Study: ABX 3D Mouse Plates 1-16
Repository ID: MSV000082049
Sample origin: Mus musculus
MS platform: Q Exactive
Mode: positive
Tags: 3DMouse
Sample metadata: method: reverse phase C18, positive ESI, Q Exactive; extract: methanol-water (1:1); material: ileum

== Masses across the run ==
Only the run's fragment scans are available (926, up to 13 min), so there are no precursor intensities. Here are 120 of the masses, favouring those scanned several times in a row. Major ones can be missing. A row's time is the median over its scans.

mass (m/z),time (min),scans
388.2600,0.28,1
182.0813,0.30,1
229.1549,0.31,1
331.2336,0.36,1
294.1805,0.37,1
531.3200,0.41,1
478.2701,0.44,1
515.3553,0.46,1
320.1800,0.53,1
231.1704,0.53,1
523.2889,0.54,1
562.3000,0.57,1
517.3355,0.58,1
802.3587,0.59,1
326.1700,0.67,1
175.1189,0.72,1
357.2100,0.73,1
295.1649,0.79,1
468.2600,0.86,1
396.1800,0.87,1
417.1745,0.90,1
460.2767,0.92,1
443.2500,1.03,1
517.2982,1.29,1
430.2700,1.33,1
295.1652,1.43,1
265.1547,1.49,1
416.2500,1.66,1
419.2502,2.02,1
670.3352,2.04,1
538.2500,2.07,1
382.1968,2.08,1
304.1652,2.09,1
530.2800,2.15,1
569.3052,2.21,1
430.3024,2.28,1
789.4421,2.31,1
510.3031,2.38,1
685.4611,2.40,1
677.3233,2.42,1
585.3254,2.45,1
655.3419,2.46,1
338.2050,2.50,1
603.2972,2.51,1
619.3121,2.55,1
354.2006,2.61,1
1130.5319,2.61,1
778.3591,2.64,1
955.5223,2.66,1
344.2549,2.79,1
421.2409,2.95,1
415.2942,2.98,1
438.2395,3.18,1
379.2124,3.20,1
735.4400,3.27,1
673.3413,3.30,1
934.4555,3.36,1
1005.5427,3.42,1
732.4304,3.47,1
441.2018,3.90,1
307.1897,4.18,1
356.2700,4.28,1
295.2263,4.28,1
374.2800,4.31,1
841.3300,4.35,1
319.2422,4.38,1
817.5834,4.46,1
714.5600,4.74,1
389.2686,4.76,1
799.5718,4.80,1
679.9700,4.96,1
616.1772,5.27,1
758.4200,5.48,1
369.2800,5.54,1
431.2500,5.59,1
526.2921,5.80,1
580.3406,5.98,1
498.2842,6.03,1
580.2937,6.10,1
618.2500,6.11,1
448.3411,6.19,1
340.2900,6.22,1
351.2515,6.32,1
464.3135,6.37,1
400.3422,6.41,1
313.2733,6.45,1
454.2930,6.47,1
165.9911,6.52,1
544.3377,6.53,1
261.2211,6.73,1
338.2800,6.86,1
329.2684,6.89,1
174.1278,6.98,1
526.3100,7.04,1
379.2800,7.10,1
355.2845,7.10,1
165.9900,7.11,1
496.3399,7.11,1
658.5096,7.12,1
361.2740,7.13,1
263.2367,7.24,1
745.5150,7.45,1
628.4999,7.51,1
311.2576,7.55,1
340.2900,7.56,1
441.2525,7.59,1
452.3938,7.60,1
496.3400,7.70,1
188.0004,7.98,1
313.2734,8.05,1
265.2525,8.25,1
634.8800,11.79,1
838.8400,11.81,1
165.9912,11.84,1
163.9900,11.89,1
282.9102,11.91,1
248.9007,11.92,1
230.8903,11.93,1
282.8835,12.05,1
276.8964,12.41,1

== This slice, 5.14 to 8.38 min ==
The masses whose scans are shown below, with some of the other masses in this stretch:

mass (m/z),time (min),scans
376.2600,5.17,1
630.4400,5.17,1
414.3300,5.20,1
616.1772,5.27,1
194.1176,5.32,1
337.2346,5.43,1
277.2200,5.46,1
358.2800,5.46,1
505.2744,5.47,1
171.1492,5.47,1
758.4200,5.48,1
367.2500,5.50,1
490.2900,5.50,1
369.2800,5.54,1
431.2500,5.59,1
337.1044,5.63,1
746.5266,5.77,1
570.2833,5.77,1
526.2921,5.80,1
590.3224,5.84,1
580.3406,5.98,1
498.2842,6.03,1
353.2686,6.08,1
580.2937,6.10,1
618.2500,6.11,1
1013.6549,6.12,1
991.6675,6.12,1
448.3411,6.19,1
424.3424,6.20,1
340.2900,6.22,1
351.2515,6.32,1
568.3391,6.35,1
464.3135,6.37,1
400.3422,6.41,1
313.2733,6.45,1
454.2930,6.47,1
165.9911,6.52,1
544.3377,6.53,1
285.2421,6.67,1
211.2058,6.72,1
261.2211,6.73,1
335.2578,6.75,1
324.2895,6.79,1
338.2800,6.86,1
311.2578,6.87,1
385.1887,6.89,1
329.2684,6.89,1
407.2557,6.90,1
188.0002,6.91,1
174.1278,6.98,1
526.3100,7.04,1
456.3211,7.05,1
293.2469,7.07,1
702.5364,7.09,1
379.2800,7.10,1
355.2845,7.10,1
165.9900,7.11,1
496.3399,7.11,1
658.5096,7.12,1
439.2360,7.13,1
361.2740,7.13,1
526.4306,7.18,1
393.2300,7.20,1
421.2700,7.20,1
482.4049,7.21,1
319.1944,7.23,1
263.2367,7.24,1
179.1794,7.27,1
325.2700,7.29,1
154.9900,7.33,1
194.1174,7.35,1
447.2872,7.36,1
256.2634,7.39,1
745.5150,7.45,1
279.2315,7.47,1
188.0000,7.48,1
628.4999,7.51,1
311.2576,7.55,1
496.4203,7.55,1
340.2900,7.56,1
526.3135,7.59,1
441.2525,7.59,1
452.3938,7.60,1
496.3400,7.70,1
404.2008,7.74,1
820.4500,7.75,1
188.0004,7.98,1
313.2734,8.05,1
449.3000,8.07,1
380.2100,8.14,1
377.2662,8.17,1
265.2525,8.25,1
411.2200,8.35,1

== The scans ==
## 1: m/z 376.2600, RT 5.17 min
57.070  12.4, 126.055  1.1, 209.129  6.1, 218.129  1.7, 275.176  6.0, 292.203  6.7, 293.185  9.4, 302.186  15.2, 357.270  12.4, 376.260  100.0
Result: Likely CC(C)(C)C(=O)Nc1cc(NC(=O)C(C)(C)C)cc(NC(=O)C(C)(C)C)c1 (C21H33N3O3, [M+H]+). (p = 0.73).
Peak formulas, by exact mass: m/z 57.070 C4H9+ | m/z 126.055 C6H8NO2+ | m/z 209.129 C11H17N2O2+ loss of C10H17NO | m/z 218.129 C12H16N3O+ loss of C9H18O2 | m/z 275.176 C16H23N2O2+ loss of C5H11NO | m/z 292.203 C16H26N3O2+ loss of C5H8O | m/z 302.186 C17H24N3O2+ loss of C4H10O | m/z 376.260 C21H34N3O3+ (precursor)
Ranked candidates for C21H33N3O3 [M+H]+: CC(C)(C)C(=O)Nc1cc(NC(=O)C(C)(C)C)cc(NC(=O)C(C)(C)C)c1: 0.73 | none of these: 0.27

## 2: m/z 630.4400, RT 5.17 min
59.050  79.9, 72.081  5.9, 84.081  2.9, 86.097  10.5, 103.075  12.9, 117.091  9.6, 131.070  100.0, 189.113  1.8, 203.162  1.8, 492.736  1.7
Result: Ion formula probably C30H64NO12+. (p = 0.57).
Peak formulas, by exact mass: m/z 59.050 C3H7O+ | m/z 103.075 C5H11O2+ | m/z 117.091 C6H13O2+ | m/z 131.070 C6H11O3+
Ranked candidates for C30H60O12 [M+NH4]+: CC(O)COC(C)COC(C)COC(C)COC(C)COC(C)COC(C)COC(C)COC(C)COC(C)C(=O)O (in silico): 0.07 | CC(O)COC(C)COC(C)COC(C)COC(C)COC(C)COC(C)COC(C)COC(C)COCCC(=O)O: 0.04 | none of these: 0.89

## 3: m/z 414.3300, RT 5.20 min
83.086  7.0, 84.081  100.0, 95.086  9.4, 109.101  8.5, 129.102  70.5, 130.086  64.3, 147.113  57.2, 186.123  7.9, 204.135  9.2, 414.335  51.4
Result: Low-mass fragments fit 147.113 C6H15N2O2+, 130.086 C6H12NO2+, 109.101 C8H13+, 95.086 C7H11+, 84.081 C5H10N+, 83.086 C6H11+.

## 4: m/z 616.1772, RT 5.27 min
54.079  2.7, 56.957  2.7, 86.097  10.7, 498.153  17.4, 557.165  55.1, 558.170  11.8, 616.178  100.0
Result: Low-mass fragments fit 86.097 C5H12N+. Formula candidates: C28H30N3O13+, score 0.16.

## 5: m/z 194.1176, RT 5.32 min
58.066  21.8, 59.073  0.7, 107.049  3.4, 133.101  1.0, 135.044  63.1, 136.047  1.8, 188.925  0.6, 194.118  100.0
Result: Tentatively (4-carboxyphenyl)methyl-trimethylazanium, C[N+](C)(C)Cc1ccc(C(=O)O)cc1 (C11H16NO2, [M]+). (p = 0.58).
Peak formulas, by exact mass: m/z 58.066 C3H8N+ loss of C8H8O2 | m/z 107.049 C7H7O+ loss of C4H9NO | m/z 135.044 C8H7O2+ loss of C3H9N | m/z 194.118 C11H16NO2+ (precursor)
Ranked candidates for C11H16NO2 [M]+: (4-carboxyphenyl)methyl-trimethylazanium, C[N+](C)(C)Cc1ccc(C(=O)O)cc1: 0.58 | (3-carboxyphenyl)methyl-trimethylazanium, C[N+](C)(C)Cc1cccc(C(=O)O)c1: 0.06 | none of these: 0.36

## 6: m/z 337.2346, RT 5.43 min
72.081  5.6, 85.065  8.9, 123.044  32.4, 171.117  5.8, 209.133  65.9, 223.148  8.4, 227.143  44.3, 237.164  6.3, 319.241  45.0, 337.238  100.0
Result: Low-mass fragments fit 123.044 C7H7O2+, 85.065 C5H9O+, 72.081 C4H10N+.

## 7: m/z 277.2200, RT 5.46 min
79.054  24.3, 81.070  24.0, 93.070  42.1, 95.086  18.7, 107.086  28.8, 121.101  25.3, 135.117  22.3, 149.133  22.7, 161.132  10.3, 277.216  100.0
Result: Formula candidates: C15H33O2S+, score 0.18.

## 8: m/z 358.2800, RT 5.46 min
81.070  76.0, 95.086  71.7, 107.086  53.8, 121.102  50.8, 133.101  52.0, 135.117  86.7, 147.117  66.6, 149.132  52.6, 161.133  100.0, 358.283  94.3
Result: Low-mass fragments fit 149.132 C11H17+, 147.117 C11H15+, 135.117 C10H15+, 133.101 C10H13+, 121.102 C9H13+, 107.086 C8H11+, 95.086 C7H11+, 81.070 C6H9+.

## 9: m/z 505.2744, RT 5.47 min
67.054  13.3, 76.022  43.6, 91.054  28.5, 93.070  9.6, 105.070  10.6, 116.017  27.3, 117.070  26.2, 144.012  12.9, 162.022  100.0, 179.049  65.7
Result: Ion formula probably C27H41N2O5S+. (p = 0.64).
Peak formulas, by exact mass: m/z 67.054 C5H7+ | m/z 76.022 C2H6NS+ | m/z 91.054 C7H7+ | m/z 93.070 C7H9+ | m/z 105.070 C8H9+ | m/z 116.017 C4H6NOS+ | m/z 117.070 C9H9+ | m/z 144.012 C5H6NO2S+ | m/z 162.022 C5H8NO3S+

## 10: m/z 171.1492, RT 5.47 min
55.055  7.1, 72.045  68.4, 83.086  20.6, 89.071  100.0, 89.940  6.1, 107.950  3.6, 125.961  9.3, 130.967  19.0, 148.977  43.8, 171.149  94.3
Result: Tentatively 3-Cyclohexyl-1,1-dimethylurea, CN(C)C(=O)NC1CCCCC1 (C9H18N2O, [M+H]+). (p = 0.57).
Peak formulas, by exact mass: m/z 55.055 C4H7+ loss of C5H12N2O | m/z 72.045 C3H6NO+ loss of C6H13N | m/z 83.086 C6H11+ loss of C3H8N2O | m/z 89.071 C3H9N2O+ loss of C6H10 | m/z 171.149 C9H19N2O+ (precursor)
Ranked candidates for C9H18N2O [M+H]+: 3-Cyclohexyl-1,1-dimethylurea, CN(C)C(=O)NC1CCCCC1: 0.57 | none of these: 0.43

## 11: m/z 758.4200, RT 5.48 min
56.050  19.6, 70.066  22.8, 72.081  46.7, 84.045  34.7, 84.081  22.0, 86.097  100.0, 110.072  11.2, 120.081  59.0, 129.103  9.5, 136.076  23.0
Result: Low-mass fragments fit 136.076 C8H10NO+, 120.081 C8H10N+, 110.072 C5H8N3+, 86.097 C5H12N+, 84.081 C5H10N+, 84.045 C4H6NO+, 72.081 C4H10N+, 70.066 C4H8N+, 56.050 C3H6N+. Formula candidates: C44H60N3O6S+, score 0.08.

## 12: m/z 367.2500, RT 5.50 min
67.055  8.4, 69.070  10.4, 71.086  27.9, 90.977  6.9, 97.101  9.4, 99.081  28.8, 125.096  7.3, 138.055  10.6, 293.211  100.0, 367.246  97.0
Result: Low-mass fragments fit 138.055 C7H8NO2+, 125.096 C8H13O+, 99.081 C6H11O+, 97.101 C7H13+, 71.086 C5H11+, 69.070 C5H9+, 67.055 C5H7+.

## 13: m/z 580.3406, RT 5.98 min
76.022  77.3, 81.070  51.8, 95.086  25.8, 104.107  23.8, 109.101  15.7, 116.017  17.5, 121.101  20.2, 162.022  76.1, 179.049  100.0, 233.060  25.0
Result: [M+H]+ of C30H49N3O6S; a weak lead is CC(C)=CCCC(C)=CCCC(C)=CCCC(C)=CCSCC(NC(=O)CCC(N)C(=O)O)C(=O)NCC(=O)O or something close to it. (p = 0.53).
Peak formulas, by exact mass: m/z 76.022 C2H6NS+ | m/z 81.070 C6H9+ | m/z 95.086 C7H11+ | m/z 104.107 C5H14NO+ | m/z 109.101 C8H13+ | m/z 116.017 C4H6NOS+ | m/z 121.101 C9H13+ | m/z 162.022 C5H8NO3S+

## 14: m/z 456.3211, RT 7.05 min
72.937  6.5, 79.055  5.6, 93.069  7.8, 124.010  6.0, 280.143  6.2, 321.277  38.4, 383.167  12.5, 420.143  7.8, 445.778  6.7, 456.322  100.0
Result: Low-mass fragments fit 93.069 C7H9+, 79.055 C6H7+.

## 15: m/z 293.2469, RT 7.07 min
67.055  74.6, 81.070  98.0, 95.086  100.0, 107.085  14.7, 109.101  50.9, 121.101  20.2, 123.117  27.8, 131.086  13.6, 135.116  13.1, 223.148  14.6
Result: Tentatively the lipid FA 18:3 methyl ester (C19H32O2, [M+H]+). (p = 0.62).
Peak formulas, by exact mass: m/z 67.055 C5H7+ | m/z 81.070 C6H9+ | m/z 95.086 C7H11+ loss of C12H22O2 | m/z 107.085 C8H11+ loss of C11H22O2 | m/z 109.101 C8H13+ loss of C11H20O2 | m/z 121.101 C9H13+ loss of C10H20O2 | m/z 123.117 C9H15+ loss of C10H18O2 | m/z 131.086 C10H11+ | m/z 135.116 C10H15+ loss of C9H18O2

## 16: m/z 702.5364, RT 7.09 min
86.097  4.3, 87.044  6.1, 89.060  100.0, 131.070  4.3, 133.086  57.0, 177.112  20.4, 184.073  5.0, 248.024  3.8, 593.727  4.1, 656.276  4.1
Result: Ion formula probably C35H76NO12+. (p = 0.58).
Peak formulas, by exact mass: m/z 87.044 C4H7O2+ | m/z 89.060 C4H9O2+ | m/z 131.070 C6H11O3+ | m/z 133.086 C6H13O3+ | m/z 177.112 C8H17O4+
Ranked candidates for C35H72O12 [M+NH4]+: CCCCCCCCCCCCCOCCOCCOCCOCCOCCOCCOCCOCCOCCOCCOCCO: 0.41 | none of these: 0.59

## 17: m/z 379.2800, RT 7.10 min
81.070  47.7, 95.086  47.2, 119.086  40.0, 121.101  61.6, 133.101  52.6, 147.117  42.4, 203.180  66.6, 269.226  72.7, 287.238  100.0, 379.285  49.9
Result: Low-mass fragments fit 147.117 C11H15+, 133.101 C10H13+, 121.101 C9H13+, 119.086 C9H11+, 95.086 C7H11+, 81.070 C6H9+.

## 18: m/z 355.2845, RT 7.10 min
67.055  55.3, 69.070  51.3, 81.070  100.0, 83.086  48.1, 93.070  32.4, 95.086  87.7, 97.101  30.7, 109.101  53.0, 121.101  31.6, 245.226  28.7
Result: C21H39O4+; most likely C21H38O4 as [M+H]+. No structure assigned. (p = 0.97).
Peak formulas, by exact mass: m/z 67.055 C5H7+ | m/z 69.070 C5H9+ | m/z 81.070 C6H9+ | m/z 83.086 C6H11+ | m/z 93.070 C7H9+ | m/z 95.086 C7H11+ | m/z 97.101 C7H13+ | m/z 109.101 C8H13+ | m/z 121.101 C9H13+ | m/z 245.226 C18H29+

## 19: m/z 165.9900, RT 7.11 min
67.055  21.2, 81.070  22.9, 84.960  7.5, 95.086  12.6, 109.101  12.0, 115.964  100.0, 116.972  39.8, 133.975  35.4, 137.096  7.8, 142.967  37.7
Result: Likely inorganic or metal-containing ion. (p = 0.80)

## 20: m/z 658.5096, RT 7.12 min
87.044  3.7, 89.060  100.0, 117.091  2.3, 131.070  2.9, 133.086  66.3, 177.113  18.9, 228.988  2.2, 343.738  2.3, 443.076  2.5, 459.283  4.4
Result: C33H72NO11+; most likely C33H68O11 as [M+NH4]+. No structure assigned. (p = 0.78).
Peak formulas, by exact mass: m/z 89.060 C4H9O2+ | m/z 133.086 C6H13O3+ | m/z 177.113 C8H17O4+
Ranked candidates for C33H68O11 [M+NH4]+: C13-Alcohol-10-ethoxylate, CCCCCCCCCCCCCOCCOCCOCCOCCOCCOCCOCCOCCOCCOCCO: 0.23 | CCCCCCCCCCCC(C)OCCOCCOCCOCCOCCOCCOCCOCCOCCOCCO: 0.20 | CC(C)CCCCCCCCCCOCCOCCOCCOCCOCCOCCOCCOCCOCCOCCO: 0.05 | none of these: 0.52

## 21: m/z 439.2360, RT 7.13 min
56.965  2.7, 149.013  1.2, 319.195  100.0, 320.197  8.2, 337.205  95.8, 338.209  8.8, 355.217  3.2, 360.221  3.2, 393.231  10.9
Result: Mass differences fit CH2O2 to 393.231. Formula candidates: C23H36ClN2O4+, score 0.12.

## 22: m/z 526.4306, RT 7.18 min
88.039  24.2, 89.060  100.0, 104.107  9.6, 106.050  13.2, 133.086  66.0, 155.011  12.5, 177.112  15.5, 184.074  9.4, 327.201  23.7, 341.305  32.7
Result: Ion formula probably C27H60NO8+. (p = 0.80).
Peak formulas, by exact mass: m/z 327.201 C14H31O8+ loss of C13H29N

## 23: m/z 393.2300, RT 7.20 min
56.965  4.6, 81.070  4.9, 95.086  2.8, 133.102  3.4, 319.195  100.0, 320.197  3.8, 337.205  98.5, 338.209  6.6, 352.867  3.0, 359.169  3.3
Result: Formula candidates: C22H34ClN2O2+, score 0.13; C19H37O6S+, score 0.11.

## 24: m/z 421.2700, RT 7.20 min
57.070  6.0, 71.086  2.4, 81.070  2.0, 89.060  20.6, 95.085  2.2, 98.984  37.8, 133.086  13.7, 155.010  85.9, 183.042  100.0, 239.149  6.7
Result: Low-mass fragments fit 133.086 C6H13O3+, 89.060 C4H9O2+, 57.070 C4H9+. Formula candidates: C21H42O6P+, score 0.36.

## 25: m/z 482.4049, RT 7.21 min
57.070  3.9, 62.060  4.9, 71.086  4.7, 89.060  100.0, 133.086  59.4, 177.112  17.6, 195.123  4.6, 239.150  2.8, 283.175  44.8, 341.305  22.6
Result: C25H56NO7+; most likely C25H52O7 as [M+NH4]+. No structure assigned. (p = 0.88).
Peak formulas, by exact mass: m/z 71.086 C5H11+ | m/z 195.123 C8H19O5+ | m/z 283.175 C12H27O7+ loss of C13H29N
Ranked candidates for C25H52O7 [M+NH4]+: CCCCCCCCCCCCCOCCOCCOCCOCCOCCOCCO: 0.27 | CCCCCCCCCCCC(C)OCCOCCOCCOCCOCCOCCO (in silico): 0.08 | none of these: 0.65

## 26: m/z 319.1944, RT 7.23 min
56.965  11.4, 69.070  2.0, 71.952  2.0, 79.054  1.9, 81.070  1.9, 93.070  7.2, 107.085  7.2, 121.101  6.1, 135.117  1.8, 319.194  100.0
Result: Low-mass fragments fit 135.117 C10H15+, 121.101 C9H13+, 107.085 C8H11+, 93.070 C7H9+, 81.070 C6H9+, 79.054 C6H7+, 69.070 C5H9+.

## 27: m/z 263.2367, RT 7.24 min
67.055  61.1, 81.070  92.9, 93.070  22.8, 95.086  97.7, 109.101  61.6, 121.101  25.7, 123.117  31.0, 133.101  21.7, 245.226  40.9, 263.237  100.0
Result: Ion formula C18H31O+; adduct and structure open. (p = 1.00). Likely class: Fatty Acyls.
Peak formulas, by exact mass: m/z 67.055 C5H7+ loss of C13H24O | m/z 81.070 C6H9+ loss of C12H22O | m/z 93.070 C7H9+ loss of C11H22O | m/z 95.086 C7H11+ loss of C11H20O | m/z 109.101 C8H13+ loss of C10H18O | m/z 121.101 C9H13+ loss of C9H18O | m/z 123.117 C9H15+ loss of C9H16O | m/z 133.101 C10H13+ loss of C8H18O | m/z 245.226 C18H29+ loss of H2O | m/z 263.237 C18H31O+ (precursor)

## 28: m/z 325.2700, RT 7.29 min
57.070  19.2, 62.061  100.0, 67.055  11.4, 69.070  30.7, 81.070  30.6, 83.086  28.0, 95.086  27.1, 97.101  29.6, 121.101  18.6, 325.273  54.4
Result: Low-mass fragments fit 121.101 C9H13+, 97.101 C7H13+, 95.086 C7H11+, 83.086 C6H11+, 81.070 C6H9+, 69.070 C5H9+, 67.055 C5H7+, 62.061 C2H8NO+, 57.070 C4H9+.

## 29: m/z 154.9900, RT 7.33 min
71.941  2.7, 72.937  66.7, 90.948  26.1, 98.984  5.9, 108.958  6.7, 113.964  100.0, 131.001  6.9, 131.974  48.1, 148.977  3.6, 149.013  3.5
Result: Likely inorganic or metal-containing ion. (p = 0.80)

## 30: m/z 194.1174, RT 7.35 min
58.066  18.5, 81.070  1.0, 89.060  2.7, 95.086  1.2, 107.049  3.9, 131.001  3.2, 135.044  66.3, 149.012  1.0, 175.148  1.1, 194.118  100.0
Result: Tentatively (4-carboxyphenyl)methyl-trimethylazanium, C[N+](C)(C)Cc1ccc(C(=O)O)cc1 (C11H16NO2, [M]+). (p = 0.57).
Peak formulas, by exact mass: m/z 58.066 C3H8N+ loss of C8H8O2 | m/z 107.049 C7H7O+ loss of C4H9NO | m/z 135.044 C8H7O2+ loss of C3H9N | m/z 194.118 C11H16NO2+ (precursor)
Ranked candidates for C11H16NO2 [M]+: (4-carboxyphenyl)methyl-trimethylazanium, C[N+](C)(C)Cc1ccc(C(=O)O)cc1: 0.57 | (3-carboxyphenyl)methyl-trimethylazanium, C[N+](C)(C)Cc1cccc(C(=O)O)c1: 0.06 | none of these: 0.37

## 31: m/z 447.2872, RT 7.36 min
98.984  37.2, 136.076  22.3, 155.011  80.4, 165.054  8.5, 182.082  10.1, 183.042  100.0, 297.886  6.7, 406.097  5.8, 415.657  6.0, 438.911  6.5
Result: Ion formula probably C23H44O6P+. This ion alone may not settle the call. (p = 0.68).
Peak formulas, by exact mass: m/z 98.984 H4O4P+ | m/z 155.011 C3H8O5P+ | m/z 165.054 C9H9O3+ | m/z 183.042 C5H12O5P+

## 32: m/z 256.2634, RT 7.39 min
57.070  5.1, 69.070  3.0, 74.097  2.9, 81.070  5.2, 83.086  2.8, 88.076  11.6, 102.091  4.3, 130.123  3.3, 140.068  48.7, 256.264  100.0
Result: C16H34NO+; most likely C16H33NO as [M+H]+. No structure assigned.

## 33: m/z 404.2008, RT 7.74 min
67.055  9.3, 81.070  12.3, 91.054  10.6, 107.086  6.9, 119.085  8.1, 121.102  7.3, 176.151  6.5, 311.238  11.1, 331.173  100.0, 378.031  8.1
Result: Low-mass fragments fit 121.102 C9H13+, 119.085 C9H11+, 107.086 C8H11+, 91.054 C7H7+, 81.070 C6H9+, 67.055 C5H7+. Formula candidates: C21H30N3O3S+, score 0.24.

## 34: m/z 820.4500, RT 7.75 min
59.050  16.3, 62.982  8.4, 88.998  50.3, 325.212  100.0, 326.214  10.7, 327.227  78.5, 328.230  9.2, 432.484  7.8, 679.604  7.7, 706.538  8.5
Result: Low-mass fragments fit 59.050 C3H7O+.

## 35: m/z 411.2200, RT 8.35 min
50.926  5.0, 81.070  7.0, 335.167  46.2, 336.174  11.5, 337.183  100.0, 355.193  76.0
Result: Low-mass fragments fit 81.070 C6H9+. Formula candidates: C24H32N2O2P+, score 0.12.

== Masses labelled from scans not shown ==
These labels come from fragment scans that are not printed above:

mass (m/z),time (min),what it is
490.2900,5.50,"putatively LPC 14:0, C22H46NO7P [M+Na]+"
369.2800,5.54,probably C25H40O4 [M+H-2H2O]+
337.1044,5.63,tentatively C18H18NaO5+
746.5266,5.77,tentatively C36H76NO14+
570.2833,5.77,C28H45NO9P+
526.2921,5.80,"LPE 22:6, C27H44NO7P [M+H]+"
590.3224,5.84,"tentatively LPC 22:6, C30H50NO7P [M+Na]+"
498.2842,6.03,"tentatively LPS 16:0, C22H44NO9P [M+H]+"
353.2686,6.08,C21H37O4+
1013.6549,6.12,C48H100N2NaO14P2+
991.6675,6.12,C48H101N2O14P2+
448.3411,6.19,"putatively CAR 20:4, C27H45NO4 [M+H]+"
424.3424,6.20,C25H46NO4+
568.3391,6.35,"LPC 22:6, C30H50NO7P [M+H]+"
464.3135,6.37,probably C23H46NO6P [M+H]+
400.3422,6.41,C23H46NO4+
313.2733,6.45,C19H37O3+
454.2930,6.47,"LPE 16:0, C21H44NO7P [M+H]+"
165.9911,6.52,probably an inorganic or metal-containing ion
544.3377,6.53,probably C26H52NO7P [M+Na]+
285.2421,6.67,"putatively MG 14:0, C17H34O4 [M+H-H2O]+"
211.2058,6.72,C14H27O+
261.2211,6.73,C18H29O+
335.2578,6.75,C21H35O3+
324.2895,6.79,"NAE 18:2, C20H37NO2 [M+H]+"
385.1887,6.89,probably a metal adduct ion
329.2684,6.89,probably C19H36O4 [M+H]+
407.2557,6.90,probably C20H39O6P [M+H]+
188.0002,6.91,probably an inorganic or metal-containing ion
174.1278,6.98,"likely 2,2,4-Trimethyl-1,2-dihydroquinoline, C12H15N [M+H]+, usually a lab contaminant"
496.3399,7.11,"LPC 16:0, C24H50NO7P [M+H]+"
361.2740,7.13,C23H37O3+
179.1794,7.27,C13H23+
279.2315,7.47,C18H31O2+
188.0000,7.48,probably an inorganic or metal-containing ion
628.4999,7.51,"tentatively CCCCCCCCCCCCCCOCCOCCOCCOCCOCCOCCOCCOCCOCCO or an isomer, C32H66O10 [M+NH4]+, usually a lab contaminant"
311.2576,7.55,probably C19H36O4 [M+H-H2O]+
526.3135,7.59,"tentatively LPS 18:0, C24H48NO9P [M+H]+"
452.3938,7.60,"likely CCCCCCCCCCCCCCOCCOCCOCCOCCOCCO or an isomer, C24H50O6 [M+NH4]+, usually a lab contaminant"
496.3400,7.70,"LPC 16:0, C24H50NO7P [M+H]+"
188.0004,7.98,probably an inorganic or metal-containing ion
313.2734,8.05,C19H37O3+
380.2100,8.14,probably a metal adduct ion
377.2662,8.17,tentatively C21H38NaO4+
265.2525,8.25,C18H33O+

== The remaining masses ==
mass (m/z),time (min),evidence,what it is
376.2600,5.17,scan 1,"likely CC(C)(C)C(=O)Nc1cc(NC(=O)C(C)(C)C)cc(NC(=O)C(C)(C)C)c1, C21H33N3O3 [M+H]+, usually a lab contaminant"
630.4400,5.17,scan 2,tentatively C30H64NO12+
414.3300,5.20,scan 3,unlabelled
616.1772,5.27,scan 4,unlabelled
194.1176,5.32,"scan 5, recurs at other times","tentatively (4-carboxyphenyl)methyl-trimethylazanium, C11H16NO2 [M]+, usually a lab contaminant (perhaps background, or a peak's tail)"
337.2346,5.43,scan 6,unlabelled
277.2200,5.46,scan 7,unlabelled
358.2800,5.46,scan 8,unlabelled
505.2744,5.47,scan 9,tentatively C27H41N2O5S+
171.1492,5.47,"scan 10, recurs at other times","tentatively 3-Cyclohexyl-1,1-dimethylurea, C9H18N2O [M+H]+ (perhaps background, or a peak's tail)"
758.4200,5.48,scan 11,unlabelled
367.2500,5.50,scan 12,unlabelled
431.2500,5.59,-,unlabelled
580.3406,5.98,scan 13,"tentatively CC(C)=CCCC(C)=CCCC(C)=CCCC(C)=CCSCC(NC(=O)CCC(N)C(=O)O)C(=O)NCC(=O)O or an isomer, C30H49N3O6S [M+H]+"
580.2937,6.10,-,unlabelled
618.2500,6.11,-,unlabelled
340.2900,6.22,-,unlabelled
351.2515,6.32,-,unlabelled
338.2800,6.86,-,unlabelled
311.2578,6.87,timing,probably [M+H-H2O]+ of the molecule that gives 329.2684 (C19H36O4)
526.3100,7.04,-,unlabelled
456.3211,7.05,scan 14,unlabelled
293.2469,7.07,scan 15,"tentatively FA 18:3 methyl ester, C19H32O2 [M+H]+"
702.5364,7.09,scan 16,tentatively C35H76NO12+
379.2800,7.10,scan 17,unlabelled
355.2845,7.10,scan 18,probably C21H38O4 [M+H]+
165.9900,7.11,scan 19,probably an inorganic or metal-containing ion
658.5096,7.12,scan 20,probably C33H68O11 [M+NH4]+
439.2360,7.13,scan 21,unlabelled
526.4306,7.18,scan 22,tentatively C27H60NO8+
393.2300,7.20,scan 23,unlabelled
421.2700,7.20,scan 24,unlabelled
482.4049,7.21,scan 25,probably C25H52O7 [M+NH4]+
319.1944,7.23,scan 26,unlabelled
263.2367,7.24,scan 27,C18H31O+
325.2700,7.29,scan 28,unlabelled
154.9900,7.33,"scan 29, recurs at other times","probably an inorganic or metal-containing ion (perhaps background, or a peak's tail)"
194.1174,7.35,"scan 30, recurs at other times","tentatively (4-carboxyphenyl)methyl-trimethylazanium, C11H16NO2 [M]+, usually a lab contaminant (perhaps background, or a peak's tail)"
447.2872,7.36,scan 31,tentatively C23H44O6P+
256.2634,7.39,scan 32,probably C16H33NO [M+H]+
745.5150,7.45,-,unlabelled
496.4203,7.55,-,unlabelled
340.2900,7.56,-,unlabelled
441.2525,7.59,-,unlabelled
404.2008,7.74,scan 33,unlabelled
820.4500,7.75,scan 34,unlabelled
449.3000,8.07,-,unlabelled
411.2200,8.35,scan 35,unlabelled

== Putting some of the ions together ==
- At 6.89 min, 2 masses probably come from one molecule, C19H36O4: 329.2684 [M+H]+ and 311.2578 [M+H-H2O]+.